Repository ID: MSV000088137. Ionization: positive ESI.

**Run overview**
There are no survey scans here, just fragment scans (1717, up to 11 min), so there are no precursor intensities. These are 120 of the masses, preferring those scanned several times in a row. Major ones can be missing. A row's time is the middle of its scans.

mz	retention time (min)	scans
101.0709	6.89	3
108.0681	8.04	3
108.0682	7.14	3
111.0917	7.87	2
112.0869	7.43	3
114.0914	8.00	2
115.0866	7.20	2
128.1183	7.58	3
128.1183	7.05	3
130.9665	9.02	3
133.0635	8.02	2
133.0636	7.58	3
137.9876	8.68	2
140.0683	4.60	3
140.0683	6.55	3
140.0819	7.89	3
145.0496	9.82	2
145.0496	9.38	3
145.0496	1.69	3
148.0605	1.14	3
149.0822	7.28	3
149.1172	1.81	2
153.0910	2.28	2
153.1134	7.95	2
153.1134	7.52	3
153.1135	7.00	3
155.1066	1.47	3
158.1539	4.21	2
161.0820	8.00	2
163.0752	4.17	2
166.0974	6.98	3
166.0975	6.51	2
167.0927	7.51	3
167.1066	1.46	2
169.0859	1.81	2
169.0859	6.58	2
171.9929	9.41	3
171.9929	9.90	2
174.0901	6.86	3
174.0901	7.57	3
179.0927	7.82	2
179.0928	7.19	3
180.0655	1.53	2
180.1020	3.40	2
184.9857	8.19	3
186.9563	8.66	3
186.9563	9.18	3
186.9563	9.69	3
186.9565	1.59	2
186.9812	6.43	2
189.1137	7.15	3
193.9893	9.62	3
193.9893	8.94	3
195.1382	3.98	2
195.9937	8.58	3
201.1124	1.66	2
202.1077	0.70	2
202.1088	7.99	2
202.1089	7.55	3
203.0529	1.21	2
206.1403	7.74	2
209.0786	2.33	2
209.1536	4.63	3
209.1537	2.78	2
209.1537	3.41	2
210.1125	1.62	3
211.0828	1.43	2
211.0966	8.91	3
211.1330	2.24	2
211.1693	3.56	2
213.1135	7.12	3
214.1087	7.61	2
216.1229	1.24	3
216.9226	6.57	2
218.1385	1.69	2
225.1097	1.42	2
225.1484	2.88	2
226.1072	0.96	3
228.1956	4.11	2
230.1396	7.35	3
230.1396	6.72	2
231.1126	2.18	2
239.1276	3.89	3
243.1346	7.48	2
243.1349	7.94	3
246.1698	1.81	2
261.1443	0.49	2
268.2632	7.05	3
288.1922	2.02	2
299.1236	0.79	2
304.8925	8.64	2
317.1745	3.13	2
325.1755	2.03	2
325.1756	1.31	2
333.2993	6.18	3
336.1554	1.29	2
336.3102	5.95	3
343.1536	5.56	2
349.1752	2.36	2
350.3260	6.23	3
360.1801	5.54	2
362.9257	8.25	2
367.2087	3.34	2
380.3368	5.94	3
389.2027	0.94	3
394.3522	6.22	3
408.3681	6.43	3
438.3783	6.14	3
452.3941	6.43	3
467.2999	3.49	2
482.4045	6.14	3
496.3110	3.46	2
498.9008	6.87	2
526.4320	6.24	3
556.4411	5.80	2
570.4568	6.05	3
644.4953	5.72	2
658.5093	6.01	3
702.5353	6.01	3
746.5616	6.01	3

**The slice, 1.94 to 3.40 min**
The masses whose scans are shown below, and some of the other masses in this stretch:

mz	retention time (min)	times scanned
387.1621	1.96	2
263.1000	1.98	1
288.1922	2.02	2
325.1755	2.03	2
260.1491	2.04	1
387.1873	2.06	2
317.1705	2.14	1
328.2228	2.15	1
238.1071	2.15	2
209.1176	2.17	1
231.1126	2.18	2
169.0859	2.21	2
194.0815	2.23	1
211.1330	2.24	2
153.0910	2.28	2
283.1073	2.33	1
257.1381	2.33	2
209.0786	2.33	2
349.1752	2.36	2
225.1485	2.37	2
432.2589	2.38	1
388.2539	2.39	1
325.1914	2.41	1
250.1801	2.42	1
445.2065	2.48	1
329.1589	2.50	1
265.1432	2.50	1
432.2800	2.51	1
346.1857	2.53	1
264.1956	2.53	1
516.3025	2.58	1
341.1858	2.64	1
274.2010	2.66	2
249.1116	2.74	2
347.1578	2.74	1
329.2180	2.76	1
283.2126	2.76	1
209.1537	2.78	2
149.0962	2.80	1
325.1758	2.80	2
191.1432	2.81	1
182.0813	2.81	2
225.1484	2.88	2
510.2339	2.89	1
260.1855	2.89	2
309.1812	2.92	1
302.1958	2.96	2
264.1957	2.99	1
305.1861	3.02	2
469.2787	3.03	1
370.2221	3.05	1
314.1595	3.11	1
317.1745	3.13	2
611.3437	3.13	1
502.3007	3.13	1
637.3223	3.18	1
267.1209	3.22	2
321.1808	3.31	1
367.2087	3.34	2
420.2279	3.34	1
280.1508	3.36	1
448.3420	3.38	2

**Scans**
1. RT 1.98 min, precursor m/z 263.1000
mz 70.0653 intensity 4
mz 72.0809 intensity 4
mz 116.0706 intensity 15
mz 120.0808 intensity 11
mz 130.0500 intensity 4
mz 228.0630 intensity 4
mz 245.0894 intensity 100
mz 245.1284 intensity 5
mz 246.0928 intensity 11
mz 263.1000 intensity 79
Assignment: The ion is C11H16N2NaO4+. Another ion of the same compound would help confirm this.
Peak assignments:
- 263.1000 = C11H16N2NaO4+ precursor
- 245.0894 = C11H14N2NaO3+ loss of H2O
- 130.0500 = C5H8NO3+ loss of C6H8NNaO
- 120.0808 = C8H10N+ loss of C3H6NNaO4
- 116.0706 = C5H10NO2+ loss of C6H6NNaO2
- 72.0809 = C4H10N+ loss of C7H6NNaO4
- 70.0653 = C4H8N+ loss of C7H8NNaO4

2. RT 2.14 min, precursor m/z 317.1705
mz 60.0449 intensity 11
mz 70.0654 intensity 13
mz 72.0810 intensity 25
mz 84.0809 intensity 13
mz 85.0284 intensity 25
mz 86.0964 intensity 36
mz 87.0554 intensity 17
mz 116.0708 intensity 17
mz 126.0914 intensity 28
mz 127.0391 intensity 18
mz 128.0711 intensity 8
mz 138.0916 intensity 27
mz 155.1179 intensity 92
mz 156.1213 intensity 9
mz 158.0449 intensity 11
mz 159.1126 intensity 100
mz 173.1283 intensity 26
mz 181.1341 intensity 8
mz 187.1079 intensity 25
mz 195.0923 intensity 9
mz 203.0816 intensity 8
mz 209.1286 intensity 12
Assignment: Best ion formula, uncertain: C14H25N2O6+.
Peak assignments:
- 209.1286 = C11H17N2O2+ loss of C3H8O4
- 203.0816 = C11H11N2O2+
- 187.1079 = C8H15N2O3+ loss of C6H10O3
- 181.1341 = C10H17N2O+ loss of C4H8O5
- 173.1283 = C8H17N2O2+ loss of C6H8O4
- 159.1126 = C7H15N2O2+ loss of C7H10O4
- 158.0449 = C6H8NO4+ loss of C8H17NO2
- 155.1179 = C8H15N2O+ loss of C6H10O5
- 138.0916 = C8H12NO+ loss of C6H13NO5
- 128.0711 = C6H10NO2+ loss of C8H15NO4
- 127.0391 = C6H7O3+ loss of C8H18N2O3
- 126.0914 = C7H12NO+ loss of C7H13NO5
- 116.0708 = C5H10NO2+
- 87.0554 = C3H7N2O+
- 86.0964 = C5H12N+
- 85.0284 = C4H5O2+
- 84.0809 = C5H10N+
- 72.0810 = C4H10N+
- 70.0654 = C4H8N+
- 60.0449 = C2H6NO+

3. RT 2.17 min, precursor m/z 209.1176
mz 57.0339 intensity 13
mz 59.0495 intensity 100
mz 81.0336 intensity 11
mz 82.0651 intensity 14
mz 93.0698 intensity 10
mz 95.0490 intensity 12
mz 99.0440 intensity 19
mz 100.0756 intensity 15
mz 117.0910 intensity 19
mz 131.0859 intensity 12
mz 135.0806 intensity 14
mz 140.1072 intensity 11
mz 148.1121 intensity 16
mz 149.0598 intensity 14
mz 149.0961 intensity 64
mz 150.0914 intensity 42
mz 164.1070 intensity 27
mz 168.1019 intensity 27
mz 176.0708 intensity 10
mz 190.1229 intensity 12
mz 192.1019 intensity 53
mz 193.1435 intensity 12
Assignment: Best ion formula, uncertain: C12H17O3+.
Peak assignments:
- 149.0961 = C10H13O+ loss of C2H4O2
- 149.0598 = C9H9O2+ loss of C3H8O
- 135.0806 = C9H11O+ loss of C3H6O2
- 131.0859 = C10H11+ loss of C2H6O3
- 117.0910 = C6H13O2+ loss of C6H4O
- 99.0440 = C5H7O2+ loss of C7H10O
- 95.0490 = C6H7O+ loss of C6H10O2
- 93.0698 = C7H9+ loss of C5H8O3
- 81.0336 = C5H5O+ loss of C7H12O2
- 59.0495 = C3H7O+ loss of C9H10O2
- 57.0339 = C3H5O+ loss of C9H12O2

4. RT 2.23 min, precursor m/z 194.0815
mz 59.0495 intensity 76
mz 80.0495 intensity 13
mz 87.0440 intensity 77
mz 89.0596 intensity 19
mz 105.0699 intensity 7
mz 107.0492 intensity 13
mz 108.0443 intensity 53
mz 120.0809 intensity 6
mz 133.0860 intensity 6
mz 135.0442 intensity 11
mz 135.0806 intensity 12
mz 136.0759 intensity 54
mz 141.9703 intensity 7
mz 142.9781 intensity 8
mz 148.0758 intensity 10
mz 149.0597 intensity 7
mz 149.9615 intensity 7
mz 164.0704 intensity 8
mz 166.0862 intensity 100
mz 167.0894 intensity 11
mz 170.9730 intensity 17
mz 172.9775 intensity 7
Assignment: The ion is C10H12NO3+.
Peak assignments:
- 166.0862 = C9H12NO2+ loss of CO
- 164.0704 = C9H10NO2+ loss of CH2O
- 149.0597 = C9H9O2+ loss of CH3NO
- 148.0758 = C9H10NO+ loss of CH2O2
- 136.0759 = C8H10NO+ loss of C2H2O2
- 135.0806 = C9H11O+ loss of CHNO2
- 135.0442 = C8H7O2+ loss of C2H5NO
- 120.0809 = C8H10N+ loss of C2H2O3
- 108.0443 = C6H6NO+ loss of C4H6O2
- 107.0492 = C7H7O+ loss of C3H5NO2
- 105.0699 = C8H9+ loss of C2H3NO3
- 89.0596 = C4H9O2+ loss of C6H3NO
- 87.0440 = C4H7O2+ loss of C6H5NO
- 80.0495 = C5H6N+ loss of C5H6O3
- 59.0495 = C3H7O+ loss of C7H5NO2

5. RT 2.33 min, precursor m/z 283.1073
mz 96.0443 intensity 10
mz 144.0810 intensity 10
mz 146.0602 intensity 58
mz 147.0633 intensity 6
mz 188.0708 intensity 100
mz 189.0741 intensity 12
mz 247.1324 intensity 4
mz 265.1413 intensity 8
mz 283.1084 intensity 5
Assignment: The ion is C16H15N2O3+.
Peak assignments:
- 283.1084 = C16H15N2O3+ precursor
- 188.0708 = C11H10NO2+ loss of C5H5NO
- 146.0602 = C9H8NO+ loss of C7H7NO2
- 144.0810 = C10H10N+ loss of C6H5NO3
- 96.0443 = C5H6NO+ loss of C11H9NO2
Possible structures for C16H15N2O3 [M]+ (probability):
- O=C(O)C(Cc1c[nH]c2ccccc12)[n+]1cccc(O)c1 (in silico), p=23%
- other, p=77%

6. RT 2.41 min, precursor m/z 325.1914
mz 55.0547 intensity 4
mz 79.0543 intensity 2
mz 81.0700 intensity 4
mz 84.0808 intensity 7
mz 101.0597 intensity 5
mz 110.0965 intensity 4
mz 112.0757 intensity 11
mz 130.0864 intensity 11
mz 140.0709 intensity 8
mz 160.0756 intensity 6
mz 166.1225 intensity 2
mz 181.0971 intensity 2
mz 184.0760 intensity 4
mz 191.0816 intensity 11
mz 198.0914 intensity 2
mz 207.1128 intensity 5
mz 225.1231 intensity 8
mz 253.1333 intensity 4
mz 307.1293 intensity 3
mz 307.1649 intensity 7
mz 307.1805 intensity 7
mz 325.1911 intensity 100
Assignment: Level 4: C20H25N2O2+.
Peak assignments:
- 325.1911 = C20H25N2O2+ precursor
- 307.1805 = C20H23N2O+ loss of H2O
- 253.1333 = C16H17N2O+ loss of C4H8O
- 207.1128 = C11H15N2O2+ loss of C9H10
- 198.0914 = C13H12NO+ loss of C7H13NO
- 191.0816 = C10H11N2O2+ loss of C10H14
- 184.0760 = C12H10NO+ loss of C8H15NO
- 181.0971 = C9H13N2O2+ loss of C11H12
- 166.1225 = C10H16NO+ loss of C10H9NO
- 160.0756 = C10H10NO+ loss of C10H15NO
- 140.0709 = C7H10NO2+ loss of C13H15N
- 130.0864 = C6H12NO2+ loss of C14H13N
- 112.0757 = C6H10NO+
- 110.0965 = C7H12N+
- 101.0597 = C5H9O2+
- 84.0808 = C5H10N+
- 81.0700 = C6H9+
- 79.0543 = C6H7+
- 55.0547 = C4H7+

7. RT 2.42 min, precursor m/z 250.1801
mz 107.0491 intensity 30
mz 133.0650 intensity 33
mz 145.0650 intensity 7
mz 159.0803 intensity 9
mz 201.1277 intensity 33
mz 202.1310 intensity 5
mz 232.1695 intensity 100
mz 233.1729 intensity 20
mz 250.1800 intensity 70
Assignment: N,O-Didesvenlafaxine, C15H23NO2, [M+H]+, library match (level 2). SMILES CNCC(c1ccc(O)cc1)C1(O)CCCCC1.
Peak assignments:
- 250.1800 = C15H24NO2+ precursor
- 232.1695 = C15H22NO+ loss of H2O
- 201.1277 = C14H17O+
- 133.0650 = C9H9O+ loss of C6H15NO
- 107.0491 = C7H7O+ loss of C8H17NO

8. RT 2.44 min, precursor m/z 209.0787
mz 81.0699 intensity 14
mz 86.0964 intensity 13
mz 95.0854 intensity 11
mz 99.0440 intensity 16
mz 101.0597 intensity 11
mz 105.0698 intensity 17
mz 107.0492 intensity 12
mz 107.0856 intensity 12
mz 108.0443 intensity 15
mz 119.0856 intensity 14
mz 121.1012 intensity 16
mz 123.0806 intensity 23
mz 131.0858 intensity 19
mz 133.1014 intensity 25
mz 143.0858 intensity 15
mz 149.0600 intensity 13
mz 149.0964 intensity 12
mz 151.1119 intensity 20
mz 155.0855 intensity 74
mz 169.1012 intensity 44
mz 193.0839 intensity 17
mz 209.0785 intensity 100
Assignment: By mass alone: 123.0806 C8H11O+, 107.0856 C8H11+, 101.0597 C5H9O2+, 99.0440 C5H7O2+, 95.0854 C7H11+, 81.0699 C6H9+.

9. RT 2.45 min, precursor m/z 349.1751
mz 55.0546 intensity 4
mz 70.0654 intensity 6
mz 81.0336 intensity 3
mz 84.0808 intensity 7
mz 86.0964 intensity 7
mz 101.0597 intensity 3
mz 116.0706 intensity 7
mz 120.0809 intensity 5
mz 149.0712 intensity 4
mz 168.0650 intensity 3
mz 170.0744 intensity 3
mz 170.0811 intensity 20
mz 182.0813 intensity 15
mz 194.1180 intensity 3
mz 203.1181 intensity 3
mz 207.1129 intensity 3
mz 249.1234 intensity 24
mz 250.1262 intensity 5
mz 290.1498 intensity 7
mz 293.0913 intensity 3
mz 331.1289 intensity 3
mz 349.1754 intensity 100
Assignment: Best ion formula, uncertain: C18H25N2O5+.
Peak assignments:
- 349.1754 = C18H25N2O5+ precursor
- 249.1234 = C13H17N2O3+ loss of C5H8O2
- 207.1129 = C11H15N2O2+ loss of C7H10O3
- 203.1181 = C12H15N2O+ loss of C6H10O4
- 194.1180 = C11H16NO2+ loss of C7H9NO3
- 182.0813 = C9H12NO3+ loss of C9H13NO2
- 170.0811 = C8H12NO3+ loss of C10H13NO2
- 168.0650 = C8H10NO3+ loss of C10H15NO2
- 149.0712 = C8H9N2O+
- 120.0809 = C8H10N+
- 116.0706 = C5H10NO2+
- 101.0597 = C5H9O2+
- 86.0964 = C5H12N+
- 84.0808 = C5H10N+
- 81.0336 = C5H5O+
- 70.0654 = C4H8N+
- 55.0546 = C4H7+

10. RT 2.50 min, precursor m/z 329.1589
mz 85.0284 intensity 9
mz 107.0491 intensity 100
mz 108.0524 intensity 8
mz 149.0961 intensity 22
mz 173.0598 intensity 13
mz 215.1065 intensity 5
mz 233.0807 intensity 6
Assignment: Ion C16H25O7+, likely [M+H]+ of C16H24O7; structure open.
Peak assignments:
- 233.0807 = C13H13O4+
- 215.1065 = C14H15O2+
- 173.0598 = C11H9O2+
- 149.0961 = C10H13O+ loss of C6H12O6
- 107.0491 = C7H7O+
- 85.0284 = C4H5O2+
Possible structures for C16H24O7 [M+H]+ (probability):
- Rhododendrin, CC(CCc1ccc(O)cc1)OC1OC(CO)C(O)C(O)C1O, p=47%
- CC(O)CCc1ccc(OC2OC(CO)C(O)C(O)C2O)cc1, p=10%
- other, p=43%

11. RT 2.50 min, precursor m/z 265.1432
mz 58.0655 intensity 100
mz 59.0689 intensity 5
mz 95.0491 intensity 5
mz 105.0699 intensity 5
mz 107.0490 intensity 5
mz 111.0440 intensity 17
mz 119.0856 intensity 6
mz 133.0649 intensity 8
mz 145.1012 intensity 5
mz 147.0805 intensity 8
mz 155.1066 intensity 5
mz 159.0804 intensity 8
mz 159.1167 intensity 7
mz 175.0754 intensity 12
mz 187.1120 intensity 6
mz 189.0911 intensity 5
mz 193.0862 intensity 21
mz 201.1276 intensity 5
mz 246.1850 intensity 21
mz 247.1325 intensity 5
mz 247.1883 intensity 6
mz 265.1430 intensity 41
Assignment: Ion C15H21O4+, likely [M+H]+ of C15H20O4; structure open. Much of the strong signal is not assigned to this ion.

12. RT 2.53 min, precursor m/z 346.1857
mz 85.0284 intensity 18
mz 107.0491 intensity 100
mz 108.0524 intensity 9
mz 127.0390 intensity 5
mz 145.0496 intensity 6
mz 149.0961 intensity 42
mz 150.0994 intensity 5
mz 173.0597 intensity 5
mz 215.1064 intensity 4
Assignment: Elutes with scan 10, and together they fit one molecule, C16H24O7, as [M+H]+ there and [M+NH4]+ here. [M+NH4]+ of C16H24O7; probably Rhododendrin, CC(CCc1ccc(O)cc1)OC1OC(CO)C(O)C(O)C1O or a near isomer.
Peak assignments:
- 215.1064 = C14H15O2+
- 173.0597 = C11H9O2+
- 149.0961 = C10H13O+ loss of C6H15NO6
- 145.0496 = C6H9O4+
- 127.0390 = C6H7O3+
- 107.0491 = C7H7O+
- 85.0284 = C4H5O2+

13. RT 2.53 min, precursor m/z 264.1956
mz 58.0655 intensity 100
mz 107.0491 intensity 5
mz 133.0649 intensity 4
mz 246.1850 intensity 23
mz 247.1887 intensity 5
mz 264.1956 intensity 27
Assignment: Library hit: Desvenlafaxine; C16H25NO2; [M+H]+; CN(C)CC(c1ccc(O)cc1)C1(O)CCCCC1.
Peak assignments:
- 264.1956 = C16H26NO2+ precursor
- 246.1850 = C16H24NO+ loss of H2O
- 133.0649 = C9H9O+ loss of C7H17NO
- 107.0491 = C7H7O+ loss of C9H19NO
- 58.0655 = C3H8N+ dimethyliminium

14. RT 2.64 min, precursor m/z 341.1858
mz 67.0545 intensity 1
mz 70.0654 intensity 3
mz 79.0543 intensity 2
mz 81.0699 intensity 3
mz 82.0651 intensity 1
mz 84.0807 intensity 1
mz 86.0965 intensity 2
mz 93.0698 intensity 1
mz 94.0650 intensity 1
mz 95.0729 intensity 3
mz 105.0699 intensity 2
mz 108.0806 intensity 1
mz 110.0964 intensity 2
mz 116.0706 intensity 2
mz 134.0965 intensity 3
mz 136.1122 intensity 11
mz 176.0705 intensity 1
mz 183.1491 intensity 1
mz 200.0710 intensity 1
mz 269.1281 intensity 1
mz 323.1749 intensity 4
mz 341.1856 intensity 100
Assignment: Ion C20H25N2O3+, likely [M+H]+ of C20H24N2O3; structure open.
Peak assignments:
- 341.1856 = C20H25N2O3+ precursor
- 323.1749 = C20H23N2O2+ loss of H2O
- 269.1281 = C16H17N2O2+ loss of C4H8O
- 200.0710 = C12H10NO2+ loss of C8H15NO
- 183.1491 = C10H19N2O+ loss of C10H6O2
- 176.0705 = C10H10NO2+ loss of C10H15NO
- 136.1122 = C9H14N+
- 134.0965 = C9H12N+
- 116.0706 = C5H10NO2+
- 110.0964 = C7H12N+
- 108.0806 = C7H10N+
- 105.0699 = C8H9+
- 94.0650 = C6H8N+
- 93.0698 = C7H9+
- 86.0965 = C5H12N+
- 84.0807 = C5H10N+
- 82.0651 = C5H8N+
- 81.0699 = C6H9+
- 79.0543 = C6H7+
- 70.0654 = C4H8N+
- 67.0545 = C5H7+
Possible structures for C20H24N2O3 [M+H]+ (probability):
- C=CC1CN2CCC1CC2C(O)c1cc(=O)[nH]c2ccc(OC)cc12, p=8%
- 3-hydroxyquinidine, C=CC1(O)CN2CCC1CC2C(O)c1ccnc2ccc(OC)cc12, p=7%
- other, p=85%

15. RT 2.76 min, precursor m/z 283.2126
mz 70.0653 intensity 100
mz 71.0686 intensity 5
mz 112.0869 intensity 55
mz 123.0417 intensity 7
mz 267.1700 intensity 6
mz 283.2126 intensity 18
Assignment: Formula C14H26N4O2 ([M+H]+), rings plus double bonds: 4. No structure assigned.
Peak assignments:
- 283.2126 = C14H27N4O2+ precursor
- 112.0869 = C5H10N3+ loss of C9H17NO2
- 70.0653 = C4H8N+

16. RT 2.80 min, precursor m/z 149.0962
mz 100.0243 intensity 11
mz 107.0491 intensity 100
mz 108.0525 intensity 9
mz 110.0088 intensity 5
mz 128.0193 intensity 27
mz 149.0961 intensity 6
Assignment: The ion is C10H13O+.
Peak assignments:
- 149.0961 = C10H13O+ precursor
- 107.0491 = C7H7O+ loss of C3H6

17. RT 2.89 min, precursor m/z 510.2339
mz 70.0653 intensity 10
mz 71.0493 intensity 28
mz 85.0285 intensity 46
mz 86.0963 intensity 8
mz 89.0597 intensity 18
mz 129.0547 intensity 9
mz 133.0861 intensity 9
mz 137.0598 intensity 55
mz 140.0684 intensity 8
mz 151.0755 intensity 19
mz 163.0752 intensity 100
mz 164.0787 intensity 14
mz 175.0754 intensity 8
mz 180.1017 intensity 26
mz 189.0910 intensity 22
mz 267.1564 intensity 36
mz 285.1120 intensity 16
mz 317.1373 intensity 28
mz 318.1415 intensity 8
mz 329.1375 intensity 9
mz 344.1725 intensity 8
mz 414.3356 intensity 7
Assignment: The ion is C25H36NO10+.
Peak assignments:
- 329.1375 = C19H21O5+ loss of C6H15NO5
- 285.1120 = C17H17O4+
- 189.0910 = C12H13O2+
- 180.1017 = C10H14NO2+
- 175.0754 = C11H11O2+
- 163.0752 = C10H11O2+
- 151.0755 = C9H11O2+
- 137.0598 = C8H9O2+
- 133.0861 = C6H13O3+
- 129.0547 = C6H9O3+
- 89.0597 = C4H9O2+
- 85.0285 = C4H5O2+
- 71.0493 = C4H7O+

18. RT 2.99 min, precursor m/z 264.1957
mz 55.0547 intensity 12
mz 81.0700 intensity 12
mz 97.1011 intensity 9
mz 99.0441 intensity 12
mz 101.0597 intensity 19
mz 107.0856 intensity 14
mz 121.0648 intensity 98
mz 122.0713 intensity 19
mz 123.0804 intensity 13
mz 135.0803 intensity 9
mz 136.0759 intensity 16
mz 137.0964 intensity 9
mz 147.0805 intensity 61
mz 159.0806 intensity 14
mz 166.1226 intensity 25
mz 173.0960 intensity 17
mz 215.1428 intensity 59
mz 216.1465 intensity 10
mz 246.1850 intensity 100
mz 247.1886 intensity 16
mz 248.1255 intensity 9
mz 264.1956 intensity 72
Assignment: The ion is C16H26NO2+. Likely class: Phenol ethers.
Peak assignments:
- 264.1956 = C16H26NO2+ precursor
- 246.1850 = C16H24NO+ loss of H2O
- 215.1428 = C15H19O+
- 166.1226 = C10H16NO+ loss of C6H10O
- 147.0805 = C10H11O+ loss of C6H15NO
- 137.0964 = C9H13O+ loss of C7H13NO
- 136.0759 = C8H10NO+ loss of C8H16O
- 135.0803 = C9H11O+ loss of C7H15NO
- 123.0804 = C8H11O+ loss of C8H15NO
- 121.0648 = C8H9O+ loss of C8H17NO
- 107.0856 = C8H11+ loss of C8H15NO2
- 101.0597 = C5H9O2+ loss of C11H17N
- 99.0441 = C5H7O2+ loss of C11H19N
- 97.1011 = C7H13+ loss of C9H13NO2
- 81.0700 = C6H9+ loss of C10H17NO2
- 55.0547 = C4H7+

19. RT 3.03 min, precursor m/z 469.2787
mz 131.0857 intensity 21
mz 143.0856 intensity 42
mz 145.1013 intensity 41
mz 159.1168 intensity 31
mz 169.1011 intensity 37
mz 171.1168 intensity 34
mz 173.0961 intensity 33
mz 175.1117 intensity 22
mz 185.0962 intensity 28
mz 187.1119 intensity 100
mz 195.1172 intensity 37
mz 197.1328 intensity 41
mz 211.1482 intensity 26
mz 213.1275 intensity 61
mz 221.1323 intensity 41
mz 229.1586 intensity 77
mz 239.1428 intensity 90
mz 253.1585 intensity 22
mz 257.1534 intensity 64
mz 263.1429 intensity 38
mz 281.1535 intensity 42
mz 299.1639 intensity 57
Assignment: Ion C25H41O8+, likely [M+H]+ of C25H40O8; structure open.
Peak assignments:
- 257.1534 = C17H21O2+
- 253.1585 = C18H21O+
- 239.1428 = C17H19O+
- 229.1586 = C16H21O+
- 221.1323 = C17H17+
- 213.1275 = C15H17O+
- 211.1482 = C16H19+
- 197.1328 = C15H17+
- 195.1172 = C15H15+
- 187.1119 = C13H15O+
- 185.0962 = C13H13O+
- 175.1117 = C12H15O+
- 173.0961 = C12H13O+
- 171.1168 = C13H15+
- 169.1011 = C13H13+
- 159.1168 = C12H15+
- 145.1013 = C11H13+
- 143.0856 = C11H11+
- 131.0857 = C10H11+

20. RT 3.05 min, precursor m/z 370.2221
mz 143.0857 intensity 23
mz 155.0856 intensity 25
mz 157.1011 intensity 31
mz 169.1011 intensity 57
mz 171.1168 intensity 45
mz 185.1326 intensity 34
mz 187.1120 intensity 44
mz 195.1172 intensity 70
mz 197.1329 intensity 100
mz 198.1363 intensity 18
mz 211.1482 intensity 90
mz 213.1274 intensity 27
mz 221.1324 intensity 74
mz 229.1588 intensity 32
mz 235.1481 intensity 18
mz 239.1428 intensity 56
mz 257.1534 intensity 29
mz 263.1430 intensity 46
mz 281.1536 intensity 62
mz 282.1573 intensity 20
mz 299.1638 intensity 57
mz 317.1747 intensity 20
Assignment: Ion C19H32NO6+, likely [M+NH4]+ of C19H28O6; structure open.
Peak assignments:
- 317.1747 = C19H25O4+ loss of 2 H2O + NH3
- 299.1638 = C19H23O3+
- 281.1536 = C19H21O2+
- 257.1534 = C17H21O2+
- 239.1428 = C17H19O+
- 235.1481 = C18H19+
- 229.1588 = C16H21O+
- 221.1324 = C17H17+
- 211.1482 = C16H19+
- 197.1329 = C15H17+
- 195.1172 = C15H15+
- 187.1120 = C13H15O+
- 185.1326 = C14H17+
- 171.1168 = C13H15+
- 169.1011 = C13H13+
- 157.1011 = C12H13+
- 155.0856 = C12H11+
- 143.0857 = C11H11+

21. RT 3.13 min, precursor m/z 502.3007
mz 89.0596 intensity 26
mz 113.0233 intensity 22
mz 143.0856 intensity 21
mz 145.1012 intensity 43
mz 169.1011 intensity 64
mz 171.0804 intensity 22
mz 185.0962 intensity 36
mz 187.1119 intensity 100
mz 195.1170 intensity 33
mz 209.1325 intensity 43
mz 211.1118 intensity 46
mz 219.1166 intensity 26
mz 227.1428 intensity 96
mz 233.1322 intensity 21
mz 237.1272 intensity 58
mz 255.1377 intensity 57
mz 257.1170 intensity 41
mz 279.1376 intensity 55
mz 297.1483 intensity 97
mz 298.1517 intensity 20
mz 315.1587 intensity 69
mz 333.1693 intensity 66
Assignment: Ion C25H44NO9+, likely [M+NH4]+ of C25H40O9; structure open.
Peak assignments:
- 257.1170 = C16H17O3+
- 255.1377 = C17H19O2+
- 237.1272 = C17H17O+
- 233.1322 = C18H17+
- 227.1428 = C16H19O+
- 219.1166 = C17H15+
- 211.1118 = C15H15O+
- 209.1325 = C16H17+
- 195.1170 = C15H15+
- 187.1119 = C13H15O+
- 185.0962 = C13H13O+
- 171.0804 = C12H11O+
- 169.1011 = C13H13+
- 145.1012 = C11H13+
- 143.0856 = C11H11+
- 113.0233 = C5H5O3+
- 89.0596 = C4H9O2+

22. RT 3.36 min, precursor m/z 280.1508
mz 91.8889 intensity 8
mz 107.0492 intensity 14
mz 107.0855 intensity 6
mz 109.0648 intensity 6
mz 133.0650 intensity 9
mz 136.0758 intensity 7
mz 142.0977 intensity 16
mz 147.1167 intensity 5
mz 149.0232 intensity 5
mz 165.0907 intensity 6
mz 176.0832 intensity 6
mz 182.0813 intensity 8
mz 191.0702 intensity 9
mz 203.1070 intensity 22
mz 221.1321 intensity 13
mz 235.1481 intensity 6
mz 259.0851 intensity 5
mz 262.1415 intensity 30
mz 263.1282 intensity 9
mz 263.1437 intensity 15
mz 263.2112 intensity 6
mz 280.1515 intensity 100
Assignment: Best ion formula, uncertain: C13H23NNaO4+. Another ion of the same compound would help confirm this.
Peak assignments:
- 280.1515 = C13H23NNaO4+ precursor
- 262.1415 = C13H21NNaO3+ loss of H2O
- 203.1070 = C13H15O2+
- 182.0813 = C9H12NO3+
- 176.0832 = C11H12O2+•
- 165.0907 = C10H13O2+
- 147.1167 = C11H15+
- 136.0758 = C8H10NO+
- 133.0650 = C9H9O+
- 109.0648 = C7H9O+ loss of C6H14NNaO3
- 107.0855 = C8H11+ loss of C5H12NNaO4
- 107.0492 = C7H7O+

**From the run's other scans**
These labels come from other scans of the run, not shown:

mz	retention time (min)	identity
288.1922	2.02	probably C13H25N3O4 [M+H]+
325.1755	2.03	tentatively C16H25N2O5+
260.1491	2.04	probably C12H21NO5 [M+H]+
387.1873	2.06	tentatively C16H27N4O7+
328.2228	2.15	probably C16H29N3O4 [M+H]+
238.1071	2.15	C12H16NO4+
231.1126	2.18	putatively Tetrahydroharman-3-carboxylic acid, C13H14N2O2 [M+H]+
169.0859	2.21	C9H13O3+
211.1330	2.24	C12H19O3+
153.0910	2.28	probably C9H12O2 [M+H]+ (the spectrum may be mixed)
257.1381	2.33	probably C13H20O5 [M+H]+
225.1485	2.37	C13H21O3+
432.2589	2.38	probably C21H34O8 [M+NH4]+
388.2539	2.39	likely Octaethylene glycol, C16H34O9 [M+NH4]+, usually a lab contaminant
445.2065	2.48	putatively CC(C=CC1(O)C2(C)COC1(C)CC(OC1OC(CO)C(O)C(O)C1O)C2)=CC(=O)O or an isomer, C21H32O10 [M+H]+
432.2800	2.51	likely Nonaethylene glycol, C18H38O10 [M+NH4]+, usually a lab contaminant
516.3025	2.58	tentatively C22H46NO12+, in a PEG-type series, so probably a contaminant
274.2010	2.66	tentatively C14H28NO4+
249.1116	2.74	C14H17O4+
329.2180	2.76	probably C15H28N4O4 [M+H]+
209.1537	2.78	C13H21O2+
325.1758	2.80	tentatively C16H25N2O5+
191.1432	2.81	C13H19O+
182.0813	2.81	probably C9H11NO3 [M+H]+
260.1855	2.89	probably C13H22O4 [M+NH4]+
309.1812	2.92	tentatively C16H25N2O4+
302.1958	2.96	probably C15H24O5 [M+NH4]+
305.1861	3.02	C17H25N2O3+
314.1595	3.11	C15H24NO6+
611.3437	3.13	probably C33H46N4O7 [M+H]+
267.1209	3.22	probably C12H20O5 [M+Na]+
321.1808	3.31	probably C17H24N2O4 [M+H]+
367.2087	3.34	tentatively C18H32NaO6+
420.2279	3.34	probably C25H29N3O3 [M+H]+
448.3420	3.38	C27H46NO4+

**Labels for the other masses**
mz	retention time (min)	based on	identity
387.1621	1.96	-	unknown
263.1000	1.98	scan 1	probably C11H16N2NaO4+
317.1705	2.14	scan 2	tentatively C14H25N2O6+
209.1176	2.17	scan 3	tentatively C12H17O3+
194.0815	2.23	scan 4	C10H12NO3+
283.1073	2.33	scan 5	C16H15N2O3+
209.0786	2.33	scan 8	unknown
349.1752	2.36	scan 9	tentatively C18H25N2O5+
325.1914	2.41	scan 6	C20H25N2O2+
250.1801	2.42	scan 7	putatively N,O-Didesvenlafaxine, C15H23NO2 [M+H]+
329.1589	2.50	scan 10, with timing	probably [M+H]+ of the molecule that gives 346.1857 (likely Rhododendrin or an isomer)
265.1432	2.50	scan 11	probably C15H20O4 [M+H]+ (the spectrum may be mixed)
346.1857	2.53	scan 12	likely Rhododendrin or an isomer, C16H24O7 [M+NH4]+
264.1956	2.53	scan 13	putatively Desvenlafaxine, C16H25NO2 [M+H]+
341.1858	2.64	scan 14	probably C20H24N2O3 [M+H]+
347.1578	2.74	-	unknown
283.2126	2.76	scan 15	probably C14H26N4O2 [M+H]+
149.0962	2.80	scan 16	C10H13O+
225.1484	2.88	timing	probably [M+H-H2O]+ of the molecule that gives 260.1855 (C13H22O4)
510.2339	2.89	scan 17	C25H36NO10+
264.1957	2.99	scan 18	C16H26NO2+
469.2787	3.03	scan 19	probably C25H40O8 [M+H]+
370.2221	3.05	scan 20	probably C19H28O6 [M+NH4]+
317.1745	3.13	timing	probably [M+H-2H2O]+ of the molecule that gives 370.2221 (C19H28O6)
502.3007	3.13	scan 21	probably C25H40O9 [M+NH4]+
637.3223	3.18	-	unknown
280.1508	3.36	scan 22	tentatively C13H23NNaO4+

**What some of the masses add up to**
- At 2.53 min, 2 masses probably come from one molecule, likely Rhododendrin or an isomer (C16H24O7): 346.1857 [M+NH4]+ and 329.1589 [M+H]+.
- At 2.89 min, 2 masses probably come from one molecule, C13H22O4: 260.1855 [M+NH4]+ and 225.1484 [M+H-H2O]+.
- At 3.05 min, 2 masses probably come from one molecule, C19H28O6: 370.2221 [M+NH4]+ and 317.1745 [M+H-2H2O]+.